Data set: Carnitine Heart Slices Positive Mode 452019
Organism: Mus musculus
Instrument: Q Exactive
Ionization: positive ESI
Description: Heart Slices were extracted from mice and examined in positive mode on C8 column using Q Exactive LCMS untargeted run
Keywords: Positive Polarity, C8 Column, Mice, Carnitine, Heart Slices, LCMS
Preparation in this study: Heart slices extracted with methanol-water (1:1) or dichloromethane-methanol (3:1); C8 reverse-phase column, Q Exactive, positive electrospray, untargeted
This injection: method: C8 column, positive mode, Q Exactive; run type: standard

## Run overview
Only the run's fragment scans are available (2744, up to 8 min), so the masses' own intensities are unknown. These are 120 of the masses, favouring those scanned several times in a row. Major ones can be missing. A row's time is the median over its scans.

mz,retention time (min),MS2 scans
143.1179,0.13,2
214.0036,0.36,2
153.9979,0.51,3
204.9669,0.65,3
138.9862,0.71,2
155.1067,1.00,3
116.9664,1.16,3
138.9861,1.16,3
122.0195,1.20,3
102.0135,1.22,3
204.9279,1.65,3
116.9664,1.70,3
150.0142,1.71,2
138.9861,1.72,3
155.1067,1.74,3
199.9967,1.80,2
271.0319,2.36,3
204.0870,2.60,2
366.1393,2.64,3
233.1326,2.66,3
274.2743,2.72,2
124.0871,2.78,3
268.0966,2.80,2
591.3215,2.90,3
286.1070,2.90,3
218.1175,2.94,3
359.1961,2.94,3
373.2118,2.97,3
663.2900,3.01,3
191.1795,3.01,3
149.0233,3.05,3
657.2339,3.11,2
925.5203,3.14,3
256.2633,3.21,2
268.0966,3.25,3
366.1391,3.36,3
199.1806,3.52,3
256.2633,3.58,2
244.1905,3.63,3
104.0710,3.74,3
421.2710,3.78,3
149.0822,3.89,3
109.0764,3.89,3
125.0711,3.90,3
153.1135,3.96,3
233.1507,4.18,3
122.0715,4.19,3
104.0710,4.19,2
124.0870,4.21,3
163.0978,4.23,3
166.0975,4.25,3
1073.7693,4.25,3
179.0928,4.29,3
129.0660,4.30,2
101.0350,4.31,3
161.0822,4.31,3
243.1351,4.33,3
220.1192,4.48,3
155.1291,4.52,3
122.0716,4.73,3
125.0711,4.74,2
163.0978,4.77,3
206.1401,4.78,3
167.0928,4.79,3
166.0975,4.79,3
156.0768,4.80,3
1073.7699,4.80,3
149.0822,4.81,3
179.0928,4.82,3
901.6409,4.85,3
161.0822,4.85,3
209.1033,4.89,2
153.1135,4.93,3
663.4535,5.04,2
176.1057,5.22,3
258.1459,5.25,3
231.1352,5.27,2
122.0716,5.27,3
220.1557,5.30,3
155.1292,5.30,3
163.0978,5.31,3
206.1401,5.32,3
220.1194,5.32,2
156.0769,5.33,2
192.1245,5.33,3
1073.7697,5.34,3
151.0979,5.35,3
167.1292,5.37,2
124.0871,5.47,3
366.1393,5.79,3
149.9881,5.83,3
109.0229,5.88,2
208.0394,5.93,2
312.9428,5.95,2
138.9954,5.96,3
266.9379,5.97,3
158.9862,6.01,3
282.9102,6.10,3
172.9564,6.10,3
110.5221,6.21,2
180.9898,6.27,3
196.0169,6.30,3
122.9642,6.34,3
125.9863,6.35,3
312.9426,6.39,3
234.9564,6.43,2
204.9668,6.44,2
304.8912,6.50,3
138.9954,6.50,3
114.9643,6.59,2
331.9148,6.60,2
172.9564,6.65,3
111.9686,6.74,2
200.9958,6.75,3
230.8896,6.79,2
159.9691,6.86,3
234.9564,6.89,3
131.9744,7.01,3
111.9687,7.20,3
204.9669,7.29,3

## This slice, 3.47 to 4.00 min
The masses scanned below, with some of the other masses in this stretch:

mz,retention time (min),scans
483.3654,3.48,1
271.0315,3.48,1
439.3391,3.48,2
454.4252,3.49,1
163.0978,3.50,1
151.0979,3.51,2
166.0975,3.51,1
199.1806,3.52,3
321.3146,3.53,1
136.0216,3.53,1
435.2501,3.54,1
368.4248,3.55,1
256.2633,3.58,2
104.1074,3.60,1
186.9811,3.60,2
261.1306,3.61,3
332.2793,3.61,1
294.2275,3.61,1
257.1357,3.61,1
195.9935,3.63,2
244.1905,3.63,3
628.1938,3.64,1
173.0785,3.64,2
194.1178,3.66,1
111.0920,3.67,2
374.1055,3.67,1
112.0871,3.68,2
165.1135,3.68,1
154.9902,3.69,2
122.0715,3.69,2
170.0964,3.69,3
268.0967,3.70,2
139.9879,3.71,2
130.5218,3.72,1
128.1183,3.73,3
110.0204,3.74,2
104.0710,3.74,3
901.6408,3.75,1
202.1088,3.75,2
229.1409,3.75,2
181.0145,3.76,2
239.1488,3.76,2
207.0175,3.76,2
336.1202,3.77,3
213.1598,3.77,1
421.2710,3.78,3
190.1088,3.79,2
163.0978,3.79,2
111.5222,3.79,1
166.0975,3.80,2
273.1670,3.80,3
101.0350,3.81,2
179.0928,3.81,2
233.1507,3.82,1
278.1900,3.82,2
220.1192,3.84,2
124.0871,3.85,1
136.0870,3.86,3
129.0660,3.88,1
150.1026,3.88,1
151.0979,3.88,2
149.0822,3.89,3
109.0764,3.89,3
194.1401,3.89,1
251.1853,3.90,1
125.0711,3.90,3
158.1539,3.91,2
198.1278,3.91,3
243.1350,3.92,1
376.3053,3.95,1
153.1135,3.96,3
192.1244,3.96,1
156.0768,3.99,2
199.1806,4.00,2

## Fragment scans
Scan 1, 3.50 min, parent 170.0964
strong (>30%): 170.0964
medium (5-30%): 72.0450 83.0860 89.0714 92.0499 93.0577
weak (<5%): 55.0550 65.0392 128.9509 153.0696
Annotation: Composition C12H12N+; not identified further.

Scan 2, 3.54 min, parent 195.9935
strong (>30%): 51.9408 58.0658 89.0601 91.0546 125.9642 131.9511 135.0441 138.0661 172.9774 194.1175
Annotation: Likely inorganic or metal-containing ion. (p = 0.80)

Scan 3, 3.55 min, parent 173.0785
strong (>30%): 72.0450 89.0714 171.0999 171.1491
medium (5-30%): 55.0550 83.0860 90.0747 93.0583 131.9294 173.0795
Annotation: No confident formula. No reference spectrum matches.

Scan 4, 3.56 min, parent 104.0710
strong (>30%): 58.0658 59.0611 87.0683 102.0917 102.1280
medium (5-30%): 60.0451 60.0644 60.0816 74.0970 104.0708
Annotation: Tentative composition C4H10NO2+.

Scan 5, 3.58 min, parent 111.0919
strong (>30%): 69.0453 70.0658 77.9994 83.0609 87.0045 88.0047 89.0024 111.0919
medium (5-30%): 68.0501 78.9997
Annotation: Composition C6H11N2+; not identified further. This scan alone may not settle the call.

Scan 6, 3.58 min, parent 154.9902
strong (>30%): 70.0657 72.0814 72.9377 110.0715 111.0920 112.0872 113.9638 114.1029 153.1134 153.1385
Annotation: No confident formula. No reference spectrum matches.

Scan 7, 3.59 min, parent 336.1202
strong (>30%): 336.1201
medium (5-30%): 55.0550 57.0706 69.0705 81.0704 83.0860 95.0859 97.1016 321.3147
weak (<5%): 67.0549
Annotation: Likely Coumarin 314, CCOC(=O)c1cc2cc3c4c(c2oc1=O)CCCN4CCC3 (C18H19NO4, [M+Na]+). This ion alone may not settle the call. (p = 0.71).
Peak assignments: m/z 336.1201 C18H19NNaO4+ (precursor); m/z 97.1016 C7H13+; m/z 95.0859 C7H11+; m/z 83.0860 C6H11+; m/z 81.0704 C6H9+; m/z 69.0705 C5H9+; m/z 67.0549 C5H7+; m/z 57.0706 C4H9+; m/z 55.0550 C4H7+

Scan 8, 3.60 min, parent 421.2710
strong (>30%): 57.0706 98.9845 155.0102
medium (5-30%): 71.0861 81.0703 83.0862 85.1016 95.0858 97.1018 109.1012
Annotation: Tentative composition C21H42O6P+. (p = 0.74).
Peak assignments: m/z 155.0102 C3H8O5P+; m/z 109.1012 C8H13+; m/z 98.9845 H4O4P+; m/z 97.1018 C7H13+; m/z 95.0858 C7H11+; m/z 85.1016 C6H13+; m/z 83.0862 C6H11+; m/z 81.0703 C6H9+; m/z 71.0861 C5H11+; m/z 57.0706 C4H9+
Chance of each structure for C21H41O6P [M+H]+: CPA(18:0/0:0), CCCCCCCCCCCCCCCCCC(=O)OCC1COP(=O)(O)O1 (41%); not listed (59%)

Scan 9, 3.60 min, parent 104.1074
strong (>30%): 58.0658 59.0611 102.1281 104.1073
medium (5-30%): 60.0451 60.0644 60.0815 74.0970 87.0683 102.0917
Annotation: Tentative composition C5H14NO+.

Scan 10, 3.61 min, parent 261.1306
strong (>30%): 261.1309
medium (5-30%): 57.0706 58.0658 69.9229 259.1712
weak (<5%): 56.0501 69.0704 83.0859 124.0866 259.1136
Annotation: Composition C10H22NaO6+; not identified further. This ion alone may not settle the call.

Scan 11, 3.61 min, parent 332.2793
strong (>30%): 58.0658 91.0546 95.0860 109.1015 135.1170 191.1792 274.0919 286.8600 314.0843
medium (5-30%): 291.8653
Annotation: Composition C18H38NO4+; not identified further. (p = 0.91).
Peak assignments: m/z 135.1170 C10H15+; m/z 109.1015 C8H13+; m/z 95.0860 C7H11+; m/z 91.0546 C7H7+

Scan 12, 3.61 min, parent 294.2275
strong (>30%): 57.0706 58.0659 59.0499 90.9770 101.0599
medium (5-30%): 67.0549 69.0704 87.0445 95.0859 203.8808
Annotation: Tentative composition C14H32NO5+. This scan alone may not settle the call. (p = 0.86).
Peak assignments: m/z 101.0599 C5H9O2+; m/z 95.0859 C7H11+; m/z 87.0445 C4H7O2+; m/z 69.0704 C5H9+; m/z 67.0549 C5H7+; m/z 59.0499 C3H7O+; m/z 57.0706 C4H9+

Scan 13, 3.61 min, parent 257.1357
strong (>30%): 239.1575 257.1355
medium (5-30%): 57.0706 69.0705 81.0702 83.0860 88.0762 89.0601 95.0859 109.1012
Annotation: Tentative composition C11H22NaO5+. This scan alone may not settle the call. (p = 0.76).
Peak assignments: m/z 257.1355 C11H22NaO5+ (precursor); m/z 109.1012 C8H13+; m/z 95.0859 C7H11+; m/z 89.0601 C4H9O2+; m/z 83.0860 C6H11+; m/z 81.0702 C6H9+; m/z 69.0705 C5H9+; m/z 57.0706 C4H9+

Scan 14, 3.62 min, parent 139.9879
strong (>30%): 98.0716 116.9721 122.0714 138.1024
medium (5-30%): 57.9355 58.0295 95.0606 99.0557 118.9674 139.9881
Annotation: No confident formula. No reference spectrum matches.

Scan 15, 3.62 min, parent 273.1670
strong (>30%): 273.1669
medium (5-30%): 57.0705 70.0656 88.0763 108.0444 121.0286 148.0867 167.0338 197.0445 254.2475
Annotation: Small ions: 148.0867 C8H10N3+, 108.0444 C6H6NO+, 70.0656 C4H8N+. Possible markers: 70.0656 (proline immonium). No confident formula. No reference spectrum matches.

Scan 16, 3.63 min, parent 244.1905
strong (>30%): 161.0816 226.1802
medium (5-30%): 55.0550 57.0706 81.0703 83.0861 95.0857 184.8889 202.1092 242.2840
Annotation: Composition C13H26NO3+; not identified further. (p = 0.98).
Peak assignments: m/z 226.1802 C13H24NO2+ (loss of H2O); m/z 95.0857 C7H11+; m/z 83.0861 C6H11+; m/z 81.0703 C6H9+; m/z 57.0706 C4H9+; m/z 55.0550 C4H7+

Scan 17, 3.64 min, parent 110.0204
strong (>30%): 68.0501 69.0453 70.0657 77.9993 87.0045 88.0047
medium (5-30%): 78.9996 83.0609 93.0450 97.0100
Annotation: Likely inorganic or metal-containing ion. This scan alone may not settle the call. (p = 0.89)

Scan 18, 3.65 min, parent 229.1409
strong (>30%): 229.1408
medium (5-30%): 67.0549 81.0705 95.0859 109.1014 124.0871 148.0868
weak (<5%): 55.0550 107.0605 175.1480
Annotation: Likely formula C10H22O4 ([M+Na]+, ion C10H22NaO4+). This ion alone may not settle the call. (p = 0.86).
Peak assignments: m/z 229.1408 C10H22NaO4+ (precursor); m/z 109.1014 C8H13+; m/z 95.0859 C7H11+; m/z 81.0705 C6H9+; m/z 67.0549 C5H7+; m/z 55.0550 C4H7+

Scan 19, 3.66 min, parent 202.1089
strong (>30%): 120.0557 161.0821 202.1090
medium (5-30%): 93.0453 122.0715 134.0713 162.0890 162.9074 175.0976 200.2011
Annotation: Composition C10H12N5+; not identified further. This scan alone may not settle the call. (p = 0.98).
Peak assignments: m/z 202.1090 C10H12N5+ (precursor); m/z 175.0976 C9H11N4+ (loss of HCN); m/z 161.0821 C8H9N4+ (loss of C2H3N); m/z 134.0713 C7H8N3+ (loss of C3H4N2); m/z 122.0715 C6H8N3+ (loss of C4H4N2); m/z 120.0557 C6H6N3+ (loss of C4H6N2); m/z 93.0453 C5H5N2+

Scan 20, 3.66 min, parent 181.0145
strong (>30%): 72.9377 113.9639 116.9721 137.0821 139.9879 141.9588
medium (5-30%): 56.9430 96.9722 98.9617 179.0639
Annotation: Likely inorganic or metal-containing ion. This scan alone may not settle the call. (p = 0.78)

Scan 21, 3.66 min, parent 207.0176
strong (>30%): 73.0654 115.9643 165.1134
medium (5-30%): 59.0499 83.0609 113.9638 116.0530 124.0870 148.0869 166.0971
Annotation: No confident formula. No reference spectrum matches.

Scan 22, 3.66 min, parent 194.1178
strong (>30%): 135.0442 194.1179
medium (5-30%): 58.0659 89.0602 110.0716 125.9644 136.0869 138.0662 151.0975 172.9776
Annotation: Tentative composition C11H16NO2+.

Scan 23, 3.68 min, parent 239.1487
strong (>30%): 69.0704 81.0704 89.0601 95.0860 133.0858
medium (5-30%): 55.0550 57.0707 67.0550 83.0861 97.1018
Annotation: Likely formula C10H22O6 ([M+H]+, ion C10H23O6+). (p = 0.96).
Peak assignments: m/z 133.0858 C6H13O3+; m/z 97.1018 C7H13+; m/z 95.0860 C7H11+; m/z 89.0601 C4H9O2+; m/z 83.0861 C6H11+; m/z 81.0704 C6H9+; m/z 69.0704 C5H9+; m/z 67.0550 C5H7+; m/z 57.0707 C4H9+; m/z 55.0550 C4H7+
Chance of each structure for C10H22O6 [M+H]+: pentaethylene glycol, OCCOCCOCCOCCOCCO (15%); not listed (85%)

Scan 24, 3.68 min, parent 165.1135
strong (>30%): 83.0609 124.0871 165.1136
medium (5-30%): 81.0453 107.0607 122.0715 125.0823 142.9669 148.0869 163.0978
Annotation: Composition C8H13N4+; not identified further. (p = 1.00).
Peak assignments: m/z 165.1136 C8H13N4+ (precursor); m/z 148.0869 C8H10N3+ (loss of NH3); m/z 125.0823 C5H9N4+ (loss of C3H4); m/z 124.0871 C6H10N3+ (loss of C2H3N); m/z 122.0715 C6H8N3+ (loss of C2H5N); m/z 107.0607 C6H7N2+ (loss of C2H6N2); m/z 83.0609 C4H7N2+ (loss of C4H6N2); m/z 81.0453 C4H5N2+ (loss of C4H8N2)

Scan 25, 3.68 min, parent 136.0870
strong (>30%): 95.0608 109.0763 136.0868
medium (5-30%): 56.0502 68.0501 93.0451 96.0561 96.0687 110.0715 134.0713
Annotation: Composition C7H10N3+; not identified further. (p = 1.00).
Peak assignments: m/z 136.0868 C7H10N3+ (precursor); m/z 110.0715 C5H8N3+ (loss of C2H2); m/z 109.0763 C6H9N2+ (loss of HCN); m/z 96.0561 C4H6N3+ (loss of C3H4); m/z 95.0608 C5H7N2+ (loss of C2H3N); m/z 93.0451 C5H5N2+ (loss of C2H5N); m/z 68.0501 C4H6N+ (loss of C3H4N2); m/z 56.0502 C3H6N+ (loss of C4H4N2)

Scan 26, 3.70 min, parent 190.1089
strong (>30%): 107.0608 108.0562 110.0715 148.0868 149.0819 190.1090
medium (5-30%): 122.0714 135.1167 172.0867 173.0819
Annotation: Composition C9H12N5+; not identified further. (p = 0.97).
Peak assignments: m/z 190.1090 C9H12N5+ (precursor); m/z 173.0819 C9H9N4+ (loss of NH3); m/z 149.0819 C7H9N4+ (loss of C2H3N); m/z 148.0868 C8H10N3+ (loss of CH2N2); m/z 122.0714 C6H8N3+ (loss of C3H4N2); m/z 110.0715 C5H8N3+ (loss of C4H4N2); m/z 108.0562 C5H6N3+ (loss of C4H6N2); m/z 107.0608 C6H7N2+ (loss of C3H5N3)

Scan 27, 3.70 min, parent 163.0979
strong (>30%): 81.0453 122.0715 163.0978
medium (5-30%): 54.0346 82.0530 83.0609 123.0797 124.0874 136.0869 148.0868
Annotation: Composition C8H11N4+; not identified further. (p = 1.00).
Peak assignments: m/z 163.0978 C8H11N4+ (precursor); m/z 136.0869 C7H10N3+ (loss of HCN); m/z 124.0874 C6H10N3+ (loss of C2HN); m/z 123.0797 C6H9N3+•; m/z 122.0715 C6H8N3+ (loss of C2H3N); m/z 83.0609 C4H7N2+ (loss of C4H4N2); m/z 81.0453 C4H5N2+ (loss of C4H6N2); m/z 54.0346 C3H4N+

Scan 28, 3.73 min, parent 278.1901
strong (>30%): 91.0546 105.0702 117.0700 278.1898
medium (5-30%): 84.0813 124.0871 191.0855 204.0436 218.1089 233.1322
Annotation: Composition C20H24N+; not identified further. (p = 1.00).
Peak assignments: m/z 278.1898 C20H24N+ (precursor); m/z 233.1322 C18H17+ (loss of C2H7N); m/z 218.1089 C17H14+•; m/z 191.0855 C15H11+ (loss of C5H13N); m/z 117.0700 C9H9+; m/z 105.0702 C8H9+; m/z 91.0546 C7H7+; m/z 84.0813 C5H10N+

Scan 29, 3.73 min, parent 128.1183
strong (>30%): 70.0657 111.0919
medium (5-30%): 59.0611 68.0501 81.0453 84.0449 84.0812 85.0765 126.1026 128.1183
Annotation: Composition C6H14N3+; not identified further. (p = 0.99).
Peak assignments: m/z 128.1183 C6H14N3+ (precursor); m/z 111.0919 C6H11N2+ (loss of NH3); m/z 85.0765 C4H9N2+ (loss of C2H5N); m/z 84.0812 C5H10N+ (loss of CH4N2); m/z 70.0657 C4H8N+ (loss of C2H6N2); m/z 68.0501 C4H6N+ (loss of C2H8N2); m/z 59.0611 C2H7N2+ (loss of C4H7N)

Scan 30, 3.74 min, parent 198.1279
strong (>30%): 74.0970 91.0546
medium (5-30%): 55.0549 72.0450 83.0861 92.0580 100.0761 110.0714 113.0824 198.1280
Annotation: Composition C14H16N+; not identified further. (p = 1.00).
Peak assignments: m/z 198.1280 C14H16N+ (precursor); m/z 91.0546 C7H7+; m/z 83.0861 C6H11+; m/z 55.0549 C4H7+

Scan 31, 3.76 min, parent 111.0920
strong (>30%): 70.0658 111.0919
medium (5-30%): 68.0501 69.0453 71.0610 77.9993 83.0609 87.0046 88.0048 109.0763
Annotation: Composition C6H11N2+; not identified further. (p = 1.00).
Peak assignments: m/z 111.0919 C6H11N2+ (precursor); m/z 83.0609 C4H7N2+ (loss of C2H4); m/z 71.0610 C3H7N2+ (loss of C3H4); m/z 70.0658 C4H8N+ (loss of C2H3N); m/z 69.0453 C3H5N2+ (loss of C3H6); m/z 68.0501 C4H6N+ (loss of C2H5N)

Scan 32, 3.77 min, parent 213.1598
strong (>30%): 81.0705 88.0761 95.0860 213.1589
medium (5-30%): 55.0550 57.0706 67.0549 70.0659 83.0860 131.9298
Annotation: Tentative composition C11H21N2O2+. (p = 0.62).
Peak assignments: m/z 213.1589 C11H21N2O2+ (precursor); m/z 95.0860 C7H11+; m/z 88.0761 C4H10NO+; m/z 83.0860 C6H11+; m/z 81.0705 C6H9+; m/z 70.0659 C4H8N+; m/z 67.0549 C5H7+; m/z 57.0706 C4H9+; m/z 55.0550 C4H7+

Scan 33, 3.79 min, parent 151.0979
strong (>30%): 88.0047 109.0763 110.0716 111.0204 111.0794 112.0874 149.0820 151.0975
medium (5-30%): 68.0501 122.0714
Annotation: Composition C7H11N4+; not identified further. (p = 0.91).
Peak assignments: m/z 151.0975 C7H11N4+ (precursor); m/z 122.0714 C6H8N3+ (loss of CH3N); m/z 112.0874 C5H10N3+ (loss of C2HN); m/z 110.0716 C5H8N3+ (loss of C2H3N); m/z 109.0763 C6H9N2+ (loss of CH2N2); m/z 68.0501 C4H6N+ (loss of C3H5N3)

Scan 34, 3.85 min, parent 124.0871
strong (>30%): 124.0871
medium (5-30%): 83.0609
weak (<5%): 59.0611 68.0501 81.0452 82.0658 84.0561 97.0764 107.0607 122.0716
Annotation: Composition C6H10N3+; not identified further. (p = 1.00).
Peak assignments: m/z 124.0871 C6H10N3+ (precursor); m/z 107.0607 C6H7N2+ (loss of NH3); m/z 97.0764 C5H9N2+ (loss of HCN); m/z 84.0561 C3H6N3+ (loss of C3H4); m/z 83.0609 C4H7N2+ (loss of C2H3N); m/z 82.0658 C5H8N+ (loss of CH2N2); m/z 81.0452 C4H5N2+ (loss of C2H5N); m/z 68.0501 C4H6N+ (loss of C2H4N2); m/z 59.0611 C2H7N2+ (loss of C4H3N)

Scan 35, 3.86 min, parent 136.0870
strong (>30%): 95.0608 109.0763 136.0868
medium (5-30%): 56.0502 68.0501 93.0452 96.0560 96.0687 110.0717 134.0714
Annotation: Composition C7H10N3+; not identified further. (p = 0.94).
Peak assignments: m/z 136.0868 C7H10N3+ (precursor); m/z 110.0717 C5H8N3+ (loss of C2H2); m/z 109.0763 C6H9N2+ (loss of HCN); m/z 96.0560 C4H6N3+ (loss of C3H4); m/z 95.0608 C5H7N2+ (loss of C2H3N); m/z 93.0452 C5H5N2+ (loss of C2H5N); m/z 68.0501 C4H6N+ (loss of C3H4N2); m/z 56.0502 C3H6N+ (loss of C4H4N2)

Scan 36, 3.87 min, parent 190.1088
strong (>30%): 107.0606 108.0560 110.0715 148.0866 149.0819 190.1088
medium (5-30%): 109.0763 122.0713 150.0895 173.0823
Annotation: Composition C9H12N5+; not identified further. (p = 0.97).
Peak assignments: m/z 190.1088 C9H12N5+ (precursor); m/z 173.0823 C9H9N4+ (loss of NH3); m/z 149.0819 C7H9N4+ (loss of C2H3N); m/z 148.0866 C8H10N3+ (loss of CH2N2); m/z 122.0713 C6H8N3+ (loss of C3H4N2); m/z 110.0715 C5H8N3+ (loss of C4H4N2); m/z 109.0763 C6H9N2+ (loss of C3H3N3); m/z 108.0560 C5H6N3+ (loss of C4H6N2); m/z 107.0606 C6H7N2+ (loss of C3H5N3)

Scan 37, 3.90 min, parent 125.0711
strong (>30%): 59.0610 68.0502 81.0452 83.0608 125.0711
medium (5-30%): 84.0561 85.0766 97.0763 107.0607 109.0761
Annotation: Composition C6H9N2O+; not identified further. (p = 0.99).
Peak assignments: m/z 125.0711 C6H9N2O+ (precursor); m/z 107.0607 C6H7N2+ (loss of H2O); m/z 97.0763 C5H9N2+ (loss of CO); m/z 83.0608 C4H7N2+ (loss of C2H2O); m/z 81.0452 C4H5N2+ (loss of C2H4O); m/z 68.0502 C4H6N+ (loss of C2H3NO); m/z 59.0610 C2H7N2+ (loss of C4H2O)

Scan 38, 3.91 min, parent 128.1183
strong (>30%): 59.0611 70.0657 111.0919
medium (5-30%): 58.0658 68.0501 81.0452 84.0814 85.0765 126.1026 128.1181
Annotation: Composition C6H14N3+; not identified further. (p = 0.99).
Peak assignments: m/z 128.1181 C6H14N3+ (precursor); m/z 111.0919 C6H11N2+ (loss of NH3); m/z 85.0765 C4H9N2+ (loss of C2H5N); m/z 84.0814 C5H10N+ (loss of CH4N2); m/z 70.0657 C4H8N+ (loss of C2H6N2); m/z 68.0501 C4H6N+ (loss of C2H8N2); m/z 59.0611 C2H7N2+ (loss of C4H7N); m/z 58.0658 C3H8N+ (loss of C3H6N2)

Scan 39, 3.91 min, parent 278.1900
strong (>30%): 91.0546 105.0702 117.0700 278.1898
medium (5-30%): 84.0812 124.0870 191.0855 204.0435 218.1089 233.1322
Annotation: Composition C20H24N+; not identified further. (p = 1.00).
Peak assignments: m/z 278.1898 C20H24N+ (precursor); m/z 233.1322 C18H17+ (loss of C2H7N); m/z 218.1089 C17H14+•; m/z 191.0855 C15H11+ (loss of C5H13N); m/z 117.0700 C9H9+; m/z 105.0702 C8H9+; m/z 91.0546 C7H7+; m/z 84.0812 C5H10N+

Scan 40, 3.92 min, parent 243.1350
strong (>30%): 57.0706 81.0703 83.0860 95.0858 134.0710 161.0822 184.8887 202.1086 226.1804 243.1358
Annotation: Composition C12H15N6+; not identified further. This ion alone may not settle the call. (p = 0.97).
Peak assignments: m/z 243.1358 C12H15N6+ (precursor); m/z 202.1086 C10H12N5+ (loss of C2H3N); m/z 161.0822 C8H9N4+ (loss of C4H6N2); m/z 134.0710 C7H8N3+; m/z 95.0858 C7H11+; m/z 83.0860 C6H11+; m/z 81.0703 C6H9+; m/z 57.0706 C4H9+

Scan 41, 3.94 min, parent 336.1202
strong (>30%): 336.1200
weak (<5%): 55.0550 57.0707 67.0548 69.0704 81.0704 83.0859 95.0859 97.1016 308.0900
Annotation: [M+Na]+ of C18H19NO4; best candidate, uncertain: Coumarin 314, CCOC(=O)c1cc2cc3c4c(c2oc1=O)CCCN4CCC3. This ion alone may not settle the call. (p = 0.68).
Peak assignments: m/z 336.1200 C18H19NNaO4+ (precursor); m/z 308.0900 C16H15NNaO4+ (loss of C2H4); m/z 97.1016 C7H13+; m/z 95.0859 C7H11+; m/z 83.0859 C6H11+; m/z 81.0704 C6H9+; m/z 69.0704 C5H9+; m/z 67.0548 C5H7+; m/z 57.0707 C4H9+; m/z 55.0550 C4H7+

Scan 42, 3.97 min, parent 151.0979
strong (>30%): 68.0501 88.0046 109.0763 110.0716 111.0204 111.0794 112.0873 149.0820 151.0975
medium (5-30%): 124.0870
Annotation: Composition C7H11N4+; not identified further. (p = 0.91).
Peak assignments: m/z 151.0975 C7H11N4+ (precursor); m/z 124.0870 C6H10N3+ (loss of HCN); m/z 112.0873 C5H10N3+ (loss of C2HN); m/z 110.0716 C5H8N3+ (loss of C2H3N); m/z 109.0763 C6H9N2+ (loss of CH2N2); m/z 68.0501 C4H6N+ (loss of C3H5N3)

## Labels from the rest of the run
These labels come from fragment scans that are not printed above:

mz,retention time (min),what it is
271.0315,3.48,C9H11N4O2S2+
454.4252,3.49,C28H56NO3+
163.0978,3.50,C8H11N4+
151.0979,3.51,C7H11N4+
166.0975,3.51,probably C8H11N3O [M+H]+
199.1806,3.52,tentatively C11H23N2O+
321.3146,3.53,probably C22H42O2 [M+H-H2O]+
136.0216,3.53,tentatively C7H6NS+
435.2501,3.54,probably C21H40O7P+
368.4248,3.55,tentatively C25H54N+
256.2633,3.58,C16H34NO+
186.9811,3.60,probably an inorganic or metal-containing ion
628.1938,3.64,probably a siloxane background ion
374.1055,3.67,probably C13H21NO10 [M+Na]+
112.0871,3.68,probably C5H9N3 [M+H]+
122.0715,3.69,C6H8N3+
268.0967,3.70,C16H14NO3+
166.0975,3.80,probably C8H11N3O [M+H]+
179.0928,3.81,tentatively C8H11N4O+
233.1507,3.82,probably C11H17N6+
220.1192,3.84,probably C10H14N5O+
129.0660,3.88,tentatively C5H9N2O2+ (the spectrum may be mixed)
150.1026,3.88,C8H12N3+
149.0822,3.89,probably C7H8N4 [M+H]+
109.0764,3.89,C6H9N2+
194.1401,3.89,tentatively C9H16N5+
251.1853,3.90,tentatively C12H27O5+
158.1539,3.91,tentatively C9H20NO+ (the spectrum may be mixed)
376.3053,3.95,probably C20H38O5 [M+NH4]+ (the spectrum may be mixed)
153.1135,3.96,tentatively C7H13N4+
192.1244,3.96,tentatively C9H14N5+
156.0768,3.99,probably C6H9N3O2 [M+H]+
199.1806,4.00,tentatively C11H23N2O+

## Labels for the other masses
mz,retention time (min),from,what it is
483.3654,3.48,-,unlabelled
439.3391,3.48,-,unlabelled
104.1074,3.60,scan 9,tentatively C5H14NO+
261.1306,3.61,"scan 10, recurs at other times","probably C10H22NaO6+ (perhaps background, or a peak's tail)"
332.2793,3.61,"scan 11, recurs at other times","C18H38NO4+ (perhaps background, or a peak's tail)"
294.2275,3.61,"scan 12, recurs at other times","tentatively C14H32NO5+ (perhaps background, or a peak's tail)"
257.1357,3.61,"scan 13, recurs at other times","tentatively C11H22NaO5+ (perhaps background, or a peak's tail)"
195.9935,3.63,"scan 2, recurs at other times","probably an inorganic or metal-containing ion (perhaps background, or a peak's tail)"
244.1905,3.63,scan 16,C13H26NO3+
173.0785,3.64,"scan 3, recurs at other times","unlabelled (perhaps background, or a peak's tail)"
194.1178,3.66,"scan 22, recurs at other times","tentatively C11H16NO2+ (perhaps background, or a peak's tail)"
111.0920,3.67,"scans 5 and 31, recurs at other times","probably C6H11N2+ (perhaps background, or a peak's tail)"
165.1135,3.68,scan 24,C8H13N4+
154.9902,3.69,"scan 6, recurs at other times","unlabelled (perhaps background, or a peak's tail)"
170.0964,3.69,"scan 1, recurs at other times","probably C12H12N+ (perhaps background, or a peak's tail)"
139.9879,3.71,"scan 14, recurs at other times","unlabelled (perhaps background, or a peak's tail)"
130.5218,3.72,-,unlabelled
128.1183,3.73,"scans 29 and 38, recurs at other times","C6H14N3+ (perhaps background, or a peak's tail)"
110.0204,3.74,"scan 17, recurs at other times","probably an inorganic or metal-containing ion (perhaps background, or a peak's tail)"
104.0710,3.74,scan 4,tentatively C4H10NO2+
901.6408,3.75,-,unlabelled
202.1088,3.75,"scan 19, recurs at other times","probably C10H12N5+ (perhaps background, or a peak's tail)"
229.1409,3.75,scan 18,probably C10H22O4 [M+Na]+
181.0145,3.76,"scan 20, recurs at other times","probably an inorganic or metal-containing ion (perhaps background, or a peak's tail)"
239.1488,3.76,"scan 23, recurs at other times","probably C10H22O6 [M+H]+ (perhaps background, or a peak's tail)"
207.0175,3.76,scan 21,unlabelled
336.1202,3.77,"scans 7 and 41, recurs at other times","likely Coumarin 314, C18H19NO4 [M+Na]+, usually a lab contaminant (perhaps background, or a peak's tail)"
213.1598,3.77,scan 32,tentatively C11H21N2O2+
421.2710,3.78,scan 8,tentatively C21H42O6P+
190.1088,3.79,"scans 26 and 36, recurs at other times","C9H12N5+ (perhaps background, or a peak's tail)"
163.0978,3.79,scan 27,C8H11N4+
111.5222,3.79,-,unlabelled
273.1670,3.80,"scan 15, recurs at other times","unlabelled (perhaps background, or a peak's tail)"
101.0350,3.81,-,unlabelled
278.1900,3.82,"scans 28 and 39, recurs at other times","C20H24N+ (perhaps background, or a peak's tail)"
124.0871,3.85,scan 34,C6H10N3+
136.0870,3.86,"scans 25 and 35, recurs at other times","C7H10N3+ (perhaps background, or a peak's tail)"
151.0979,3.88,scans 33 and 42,C7H11N4+
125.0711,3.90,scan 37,C6H9N2O+
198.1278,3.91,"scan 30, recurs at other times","C14H16N+ (perhaps background, or a peak's tail)"
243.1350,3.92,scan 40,probably C12H15N6+